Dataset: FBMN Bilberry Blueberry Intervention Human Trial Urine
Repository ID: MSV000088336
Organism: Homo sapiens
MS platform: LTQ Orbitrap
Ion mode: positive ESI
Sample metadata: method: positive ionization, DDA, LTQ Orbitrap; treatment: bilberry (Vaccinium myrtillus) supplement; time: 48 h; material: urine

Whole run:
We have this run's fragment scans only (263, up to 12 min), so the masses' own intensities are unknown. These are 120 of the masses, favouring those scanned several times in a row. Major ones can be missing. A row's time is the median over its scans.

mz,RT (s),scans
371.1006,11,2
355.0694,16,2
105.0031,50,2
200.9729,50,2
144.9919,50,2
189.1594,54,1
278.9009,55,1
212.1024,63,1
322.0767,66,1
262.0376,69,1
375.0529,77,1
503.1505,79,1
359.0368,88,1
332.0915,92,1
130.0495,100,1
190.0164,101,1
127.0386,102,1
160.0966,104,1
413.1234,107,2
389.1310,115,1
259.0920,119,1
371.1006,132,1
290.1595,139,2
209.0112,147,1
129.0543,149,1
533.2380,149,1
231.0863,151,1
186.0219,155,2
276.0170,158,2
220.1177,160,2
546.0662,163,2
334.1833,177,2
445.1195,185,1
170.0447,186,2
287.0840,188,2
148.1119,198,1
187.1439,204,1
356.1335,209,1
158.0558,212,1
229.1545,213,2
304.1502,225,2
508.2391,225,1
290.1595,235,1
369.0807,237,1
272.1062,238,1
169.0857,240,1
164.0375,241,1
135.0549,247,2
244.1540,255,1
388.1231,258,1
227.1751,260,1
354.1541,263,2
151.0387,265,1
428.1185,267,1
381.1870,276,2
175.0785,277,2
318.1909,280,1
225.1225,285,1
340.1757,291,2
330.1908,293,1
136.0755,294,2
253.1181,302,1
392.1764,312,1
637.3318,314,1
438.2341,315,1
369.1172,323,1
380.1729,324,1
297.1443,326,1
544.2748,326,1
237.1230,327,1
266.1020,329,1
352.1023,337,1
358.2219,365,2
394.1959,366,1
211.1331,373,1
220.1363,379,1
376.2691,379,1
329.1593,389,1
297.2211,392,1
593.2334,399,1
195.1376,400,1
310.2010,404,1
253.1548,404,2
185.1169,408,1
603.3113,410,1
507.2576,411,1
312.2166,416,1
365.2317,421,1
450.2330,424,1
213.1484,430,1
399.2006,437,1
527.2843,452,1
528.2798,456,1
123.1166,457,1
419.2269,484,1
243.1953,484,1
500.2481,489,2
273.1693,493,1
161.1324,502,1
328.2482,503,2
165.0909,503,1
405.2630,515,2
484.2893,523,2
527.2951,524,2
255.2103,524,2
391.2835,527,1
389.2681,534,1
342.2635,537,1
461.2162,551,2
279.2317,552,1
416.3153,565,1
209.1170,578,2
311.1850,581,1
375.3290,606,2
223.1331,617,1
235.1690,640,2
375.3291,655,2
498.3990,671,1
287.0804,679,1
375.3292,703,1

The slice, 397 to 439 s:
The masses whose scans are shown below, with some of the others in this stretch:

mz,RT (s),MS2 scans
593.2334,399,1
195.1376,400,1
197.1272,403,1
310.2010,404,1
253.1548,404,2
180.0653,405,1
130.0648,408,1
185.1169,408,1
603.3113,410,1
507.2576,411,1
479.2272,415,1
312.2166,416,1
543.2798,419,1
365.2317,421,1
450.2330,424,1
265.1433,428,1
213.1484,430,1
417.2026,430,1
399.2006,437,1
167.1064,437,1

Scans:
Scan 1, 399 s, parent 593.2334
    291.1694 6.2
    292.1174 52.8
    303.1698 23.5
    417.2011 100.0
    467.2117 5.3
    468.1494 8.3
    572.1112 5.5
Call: Losses from the precursor: C6H8O6 to 417.2011. Tentative formulas, best first: C28H37N2O12+, score 0.20. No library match.

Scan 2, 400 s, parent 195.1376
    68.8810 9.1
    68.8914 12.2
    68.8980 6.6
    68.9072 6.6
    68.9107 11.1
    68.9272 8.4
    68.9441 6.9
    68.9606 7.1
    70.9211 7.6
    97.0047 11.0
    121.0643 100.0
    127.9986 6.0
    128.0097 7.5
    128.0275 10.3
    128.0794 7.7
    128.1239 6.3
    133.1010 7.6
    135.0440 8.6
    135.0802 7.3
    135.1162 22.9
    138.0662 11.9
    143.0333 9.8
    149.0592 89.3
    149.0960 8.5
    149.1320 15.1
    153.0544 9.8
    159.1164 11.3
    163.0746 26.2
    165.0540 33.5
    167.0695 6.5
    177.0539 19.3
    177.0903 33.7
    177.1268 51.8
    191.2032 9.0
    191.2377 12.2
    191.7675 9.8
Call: Ion C12H19O2+, likely [M+H]+ of C12H18O2; structure open. Some main peaks are unassigned, so the spectrum may be mixed.

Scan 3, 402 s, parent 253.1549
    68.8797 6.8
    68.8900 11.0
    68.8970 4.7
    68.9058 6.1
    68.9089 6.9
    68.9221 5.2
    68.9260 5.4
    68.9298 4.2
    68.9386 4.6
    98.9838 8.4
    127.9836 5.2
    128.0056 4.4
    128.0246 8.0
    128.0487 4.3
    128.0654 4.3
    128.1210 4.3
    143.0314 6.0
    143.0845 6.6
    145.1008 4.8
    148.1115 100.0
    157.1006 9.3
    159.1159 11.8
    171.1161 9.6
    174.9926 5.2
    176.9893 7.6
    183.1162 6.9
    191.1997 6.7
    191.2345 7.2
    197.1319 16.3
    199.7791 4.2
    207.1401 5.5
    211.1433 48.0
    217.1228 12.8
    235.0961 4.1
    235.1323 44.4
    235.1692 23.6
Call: Tentative composition C13H21N2O3+. This scan alone may not settle the call.
Annotated peaks: 211.1433 C11H19N2O2+ (C2H2O lost); 159.1159 C12H15+ (CH6N2O3 lost); 157.1006 C12H13+; 148.1115 C10H14N+; 145.1008 C11H13+; 143.0845 C11H11+; 128.0487 C9H6N+

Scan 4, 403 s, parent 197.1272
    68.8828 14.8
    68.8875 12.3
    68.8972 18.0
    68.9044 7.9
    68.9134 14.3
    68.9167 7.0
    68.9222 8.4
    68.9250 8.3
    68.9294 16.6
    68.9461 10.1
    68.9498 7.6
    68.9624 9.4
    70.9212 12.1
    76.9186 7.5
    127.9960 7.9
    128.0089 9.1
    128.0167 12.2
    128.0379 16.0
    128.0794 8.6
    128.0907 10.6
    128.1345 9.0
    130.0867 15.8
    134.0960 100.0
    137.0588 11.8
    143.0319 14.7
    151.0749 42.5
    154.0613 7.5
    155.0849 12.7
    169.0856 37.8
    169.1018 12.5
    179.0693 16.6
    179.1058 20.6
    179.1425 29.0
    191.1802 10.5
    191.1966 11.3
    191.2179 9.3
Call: No formula scored well. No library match.

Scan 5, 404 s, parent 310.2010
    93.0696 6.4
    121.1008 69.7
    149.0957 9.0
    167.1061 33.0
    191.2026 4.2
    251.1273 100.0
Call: Tentative composition C17H28NO4+.
Annotated peaks: 251.1273 C14H19O4+ (C3H9N lost); 167.1061 C10H15O2+; 149.0957 C10H13O+; 121.1008 C9H13+; 93.0696 C7H9+

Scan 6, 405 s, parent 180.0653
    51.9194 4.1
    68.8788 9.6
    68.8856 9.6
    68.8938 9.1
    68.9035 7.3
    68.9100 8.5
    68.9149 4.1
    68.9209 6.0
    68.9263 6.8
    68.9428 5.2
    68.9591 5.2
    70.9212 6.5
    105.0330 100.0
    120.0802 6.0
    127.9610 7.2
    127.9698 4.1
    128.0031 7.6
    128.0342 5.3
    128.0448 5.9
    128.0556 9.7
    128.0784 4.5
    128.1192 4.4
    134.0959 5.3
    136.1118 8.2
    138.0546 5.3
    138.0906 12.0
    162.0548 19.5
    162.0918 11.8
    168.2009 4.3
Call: Ion C9H10NO3+, likely [M+H]+ of C9H9NO3; structure open.
Structure candidates for C9H9NO3 [M+H]+, most likely first: Hippuric acid, O=C(O)CNC(=O)c1ccccc1 (0.32); none of these (0.68)
Annotated peaks: 162.0548 C9H8NO2+ (H2O lost); 138.0546 C7H8NO2+ (C2H2O lost); 128.0342 C5H6NO3+ (C4H4 lost); 105.0330 C7H5O+ (C2H5NO2 lost)

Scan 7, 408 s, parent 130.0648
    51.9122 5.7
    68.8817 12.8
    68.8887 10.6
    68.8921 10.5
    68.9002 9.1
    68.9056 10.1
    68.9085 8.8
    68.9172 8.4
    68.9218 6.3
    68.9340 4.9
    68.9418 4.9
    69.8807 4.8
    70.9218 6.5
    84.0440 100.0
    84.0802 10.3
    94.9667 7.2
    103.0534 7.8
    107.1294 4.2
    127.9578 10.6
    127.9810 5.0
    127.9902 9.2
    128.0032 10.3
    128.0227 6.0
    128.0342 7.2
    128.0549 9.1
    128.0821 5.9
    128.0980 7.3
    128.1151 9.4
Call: Tentative composition C9H8N+. May be an in-source fragment. Some main peaks are unassigned, so the spectrum may be mixed.

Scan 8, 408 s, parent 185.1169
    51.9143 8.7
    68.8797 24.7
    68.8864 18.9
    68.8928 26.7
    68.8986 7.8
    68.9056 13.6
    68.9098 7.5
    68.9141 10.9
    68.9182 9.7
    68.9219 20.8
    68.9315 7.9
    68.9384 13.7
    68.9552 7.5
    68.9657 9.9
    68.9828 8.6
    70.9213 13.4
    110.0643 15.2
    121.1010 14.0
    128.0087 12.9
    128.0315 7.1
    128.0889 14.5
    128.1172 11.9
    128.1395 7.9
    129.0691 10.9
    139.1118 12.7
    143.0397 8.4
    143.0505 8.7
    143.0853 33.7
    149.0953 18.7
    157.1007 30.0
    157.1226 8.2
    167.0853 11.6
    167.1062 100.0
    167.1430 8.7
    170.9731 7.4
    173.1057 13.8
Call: Ion C10H17O3+, likely [M+H]+ of C10H16O3; structure open. Some main peaks are unassigned, so the spectrum may be mixed.

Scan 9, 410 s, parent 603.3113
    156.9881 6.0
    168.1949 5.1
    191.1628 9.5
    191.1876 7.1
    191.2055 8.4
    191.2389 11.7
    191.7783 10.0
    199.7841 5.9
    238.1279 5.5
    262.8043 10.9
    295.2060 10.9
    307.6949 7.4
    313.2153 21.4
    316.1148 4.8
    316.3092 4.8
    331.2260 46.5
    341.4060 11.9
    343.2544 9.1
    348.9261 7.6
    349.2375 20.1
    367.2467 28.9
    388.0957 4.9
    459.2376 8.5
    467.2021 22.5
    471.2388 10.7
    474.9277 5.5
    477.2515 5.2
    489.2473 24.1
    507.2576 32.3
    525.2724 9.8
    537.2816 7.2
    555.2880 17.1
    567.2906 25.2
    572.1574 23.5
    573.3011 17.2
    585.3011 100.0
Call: Losses from the precursor: H2O to 585.3011, CH2O to 573.3011, 2 H2O to 567.2906. No formula scored well. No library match.

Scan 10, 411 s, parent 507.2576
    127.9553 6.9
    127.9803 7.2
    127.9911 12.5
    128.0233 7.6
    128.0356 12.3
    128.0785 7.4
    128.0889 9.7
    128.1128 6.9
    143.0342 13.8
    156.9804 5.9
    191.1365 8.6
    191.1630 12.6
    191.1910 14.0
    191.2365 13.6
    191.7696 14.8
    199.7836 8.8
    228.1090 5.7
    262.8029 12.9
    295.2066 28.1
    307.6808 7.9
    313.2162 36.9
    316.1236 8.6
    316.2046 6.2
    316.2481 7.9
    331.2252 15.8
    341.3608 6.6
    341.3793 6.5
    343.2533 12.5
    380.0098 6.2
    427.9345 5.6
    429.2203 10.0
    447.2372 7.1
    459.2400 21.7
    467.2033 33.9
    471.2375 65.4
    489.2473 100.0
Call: Tentative composition C27H39O9+.
Annotated peaks: 489.2473 C27H37O8+ (H2O lost); 471.2375 C27H35O7+ (2 H2O lost); 447.2372 C25H35O7+ (C2H4O2 lost); 331.2252 C21H31O3+; 313.2162 C21H29O2+; 191.1630 C10H23O3+

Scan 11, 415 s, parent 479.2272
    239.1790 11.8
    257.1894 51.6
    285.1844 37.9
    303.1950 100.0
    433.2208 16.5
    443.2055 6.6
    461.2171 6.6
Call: Ion formula C25H35O9+; adduct and structure open.
Structure candidates for C25H34O9 [M+H]+, most likely first: 4-Hadg, CC12CCC3C(CCC4=C(OC5OC(C(=O)O)C(O)C(O)C5O)C(=O)CCC43C)C1CCC2=O (0.20); none of these (0.80)
Annotated peaks: 461.2171 C25H33O8+ (H2O lost); 443.2055 C25H31O7+ (2 H2O lost); 433.2208 C24H33O7+ (CH2O2 lost); 303.1950 C19H27O3+; 285.1844 C19H25O2+; 257.1894 C18H25O+; 239.1790 C18H23+

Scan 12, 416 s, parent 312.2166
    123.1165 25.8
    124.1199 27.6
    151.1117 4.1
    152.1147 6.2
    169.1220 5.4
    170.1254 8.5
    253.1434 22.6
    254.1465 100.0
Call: Tentative composition C17H30NO4+. Some main peaks are unassigned, so the spectrum may be mixed.

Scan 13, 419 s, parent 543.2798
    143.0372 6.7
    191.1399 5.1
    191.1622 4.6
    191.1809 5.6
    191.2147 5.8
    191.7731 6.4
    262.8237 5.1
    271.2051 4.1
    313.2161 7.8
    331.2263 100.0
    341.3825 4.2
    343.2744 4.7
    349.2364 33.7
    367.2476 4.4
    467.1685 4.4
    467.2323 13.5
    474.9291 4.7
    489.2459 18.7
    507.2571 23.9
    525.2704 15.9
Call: Ion formula C27H43O11+; adduct and structure open.
Structure candidates for C27H42O11 [M+H]+, most likely first: Cortolone-3-glucuronide, CC12CC(OC3OC(C(=O)O)C(O)C(O)C3O)CCC1CCC1C2C(=O)CC2(C)C1CCC2(O)C(O)CO (0.28); CC12CCC(OC3OC(C(=O)O)C(O)C(O)C3O)CC1CCC1C2C(=O)CC2(C)C1CCC2(O)C(O)CO (0.17); none of these (0.55)
Annotated peaks: 507.2571 C27H39O9+ (2 H2O lost); 489.2459 C27H37O8+ (3 H2O lost); 367.2476 C21H35O5+; 349.2364 C21H33O4+; 331.2263 C21H31O3+; 313.2161 C21H29O2+; 271.2051 C19H27O+

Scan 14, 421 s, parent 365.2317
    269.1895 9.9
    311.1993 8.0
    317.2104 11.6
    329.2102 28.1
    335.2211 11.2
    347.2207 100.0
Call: Likely Tetrahydrocortisone, CC12CCC(O)CC1CCC1C2C(=O)CC2(C)C1CCC2(O)C(=O)CO or a close isomer (C21H32O5, [M+H]+). Class: Steroids and steroid derivatives.
Structure candidates for C21H32O5 [M+H]+, most likely first: Tetrahydrocortisone, CC12CCC(O)CC1CCC1C2C(=O)CC2(C)C1CCC2(O)C(=O)CO (0.49); CC(=O)C1(O)C(O)CC2C3CCC4CC(O)CCC4(C)C3C(=O)CC21C (0.08); CC12C(=CC(=O)CC1O)CCC1C2CCC2(C)C1CCC2(O)C(O)CO (0.07); none of these (0.36)
Annotated peaks: 347.2207 C21H31O4+ (H2O lost); 335.2211 C20H31O4+ (CH2O lost); 329.2102 C21H29O3+ (2 H2O lost); 317.2104 C20H29O3+ (CH4O2 lost); 311.1993 C21H27O2+ (3 H2O lost); 269.1895 C19H25O+

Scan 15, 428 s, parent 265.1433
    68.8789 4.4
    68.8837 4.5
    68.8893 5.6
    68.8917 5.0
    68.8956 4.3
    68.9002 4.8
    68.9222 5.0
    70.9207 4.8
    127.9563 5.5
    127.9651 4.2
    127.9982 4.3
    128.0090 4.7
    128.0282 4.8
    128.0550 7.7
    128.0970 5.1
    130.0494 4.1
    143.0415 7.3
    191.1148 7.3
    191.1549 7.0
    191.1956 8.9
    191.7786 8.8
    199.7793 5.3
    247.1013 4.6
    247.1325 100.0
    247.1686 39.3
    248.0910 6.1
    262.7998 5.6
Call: Tentatively Gamma-CEHC, Cc1c(O)cc2c(c1C)OC(C)(CCC(=O)O)CC2 (C15H20O4, [M+H]+).
Structure candidates for C15H20O4 [M+H]+, most likely first: Gamma-CEHC, Cc1c(O)cc2c(c1C)OC(C)(CCC(=O)O)CC2 (0.63); none of these (0.37)
Annotated peaks: 247.1325 C15H19O3+ (H2O lost)

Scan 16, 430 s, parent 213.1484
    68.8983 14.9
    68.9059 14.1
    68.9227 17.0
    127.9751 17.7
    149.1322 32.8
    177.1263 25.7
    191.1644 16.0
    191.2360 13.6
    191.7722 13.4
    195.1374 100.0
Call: Ion C12H21O3+, likely [M+H]+ of C12H20O3; structure open. This scan alone may not settle the call.
Annotated peaks: 195.1374 C12H19O2+ (H2O lost); 177.1263 C12H17O+ (2 H2O lost); 149.1322 C11H17+ (CH2O2 + H2O lost)

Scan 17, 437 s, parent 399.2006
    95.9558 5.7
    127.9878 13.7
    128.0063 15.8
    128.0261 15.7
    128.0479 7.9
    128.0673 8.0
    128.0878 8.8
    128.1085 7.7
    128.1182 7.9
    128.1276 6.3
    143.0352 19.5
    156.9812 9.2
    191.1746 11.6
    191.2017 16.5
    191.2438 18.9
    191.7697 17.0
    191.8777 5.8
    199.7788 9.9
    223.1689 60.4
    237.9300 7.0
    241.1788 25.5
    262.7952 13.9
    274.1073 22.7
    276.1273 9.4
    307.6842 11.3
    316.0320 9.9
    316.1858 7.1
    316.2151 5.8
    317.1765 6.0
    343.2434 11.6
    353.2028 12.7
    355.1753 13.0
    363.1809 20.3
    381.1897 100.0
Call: Tentative composition C20H31O8+.
Annotated peaks: 381.1897 C20H29O7+ (H2O lost); 355.1753 C18H27O7+ (C2H4O lost); 241.1788 C14H25O3+; 223.1689 C14H23O2+

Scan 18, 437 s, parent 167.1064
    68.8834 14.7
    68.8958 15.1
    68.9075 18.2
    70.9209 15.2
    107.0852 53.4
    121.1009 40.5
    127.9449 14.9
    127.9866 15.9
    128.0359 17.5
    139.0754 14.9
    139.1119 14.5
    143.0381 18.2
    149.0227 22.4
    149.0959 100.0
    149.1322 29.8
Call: Ion C10H15O2+, likely [M+H]+ of C10H14O2; structure open. This scan alone may not settle the call.
Structure candidates for C10H14O2 [M+H]+, most likely first: Perillic acid, C=C(C)C1CC=C(C(=O)O)CC1 (0.26); C=C(C)C1CC(=O)C2(C)OC2C1 (0.07); 6-hydroxy-2-methyl-5-(prop-1-en-2-yl)cyclohex-2-en-1-one, C=C(C)C1CC=C(C)C(=O)C1O (0.04); none of these (0.63)
Annotated peaks: 149.0959 C10H13O+ (H2O lost); 139.1119 C9H15O+ (CO lost); 139.0754 C8H11O2+ (C2H4 lost); 121.1009 C9H13+ (CH2O2 lost); 107.0852 C8H11+ (C2H4O2 lost)

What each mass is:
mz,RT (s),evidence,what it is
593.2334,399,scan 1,unlabelled
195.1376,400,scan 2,probably C12H18O2 [M+H]+ (the spectrum may be mixed)
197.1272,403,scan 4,unlabelled
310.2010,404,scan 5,tentatively C17H28NO4+
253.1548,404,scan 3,tentatively C13H21N2O3+
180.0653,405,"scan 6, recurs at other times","probably C9H9NO3 [M+H]+ (perhaps background, or a peak's tail)"
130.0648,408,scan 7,tentatively C9H8N+ (the spectrum may be mixed)
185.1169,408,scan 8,probably C10H16O3 [M+H]+ (the spectrum may be mixed)
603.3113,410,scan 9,unlabelled
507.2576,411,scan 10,tentatively C27H39O9+
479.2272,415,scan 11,C25H35O9+
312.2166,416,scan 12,tentatively C17H30NO4+ (the spectrum may be mixed)
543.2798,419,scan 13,C27H43O11+
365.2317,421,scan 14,"likely Tetrahydrocortisone or an isomer, C21H32O5 [M+H]+"
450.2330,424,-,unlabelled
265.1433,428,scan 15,"tentatively Gamma-CEHC, C15H20O4 [M+H]+"
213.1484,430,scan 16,probably C12H20O3 [M+H]+
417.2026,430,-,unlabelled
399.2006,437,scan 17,tentatively C20H31O8+
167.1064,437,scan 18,probably C10H14O2 [M+H]+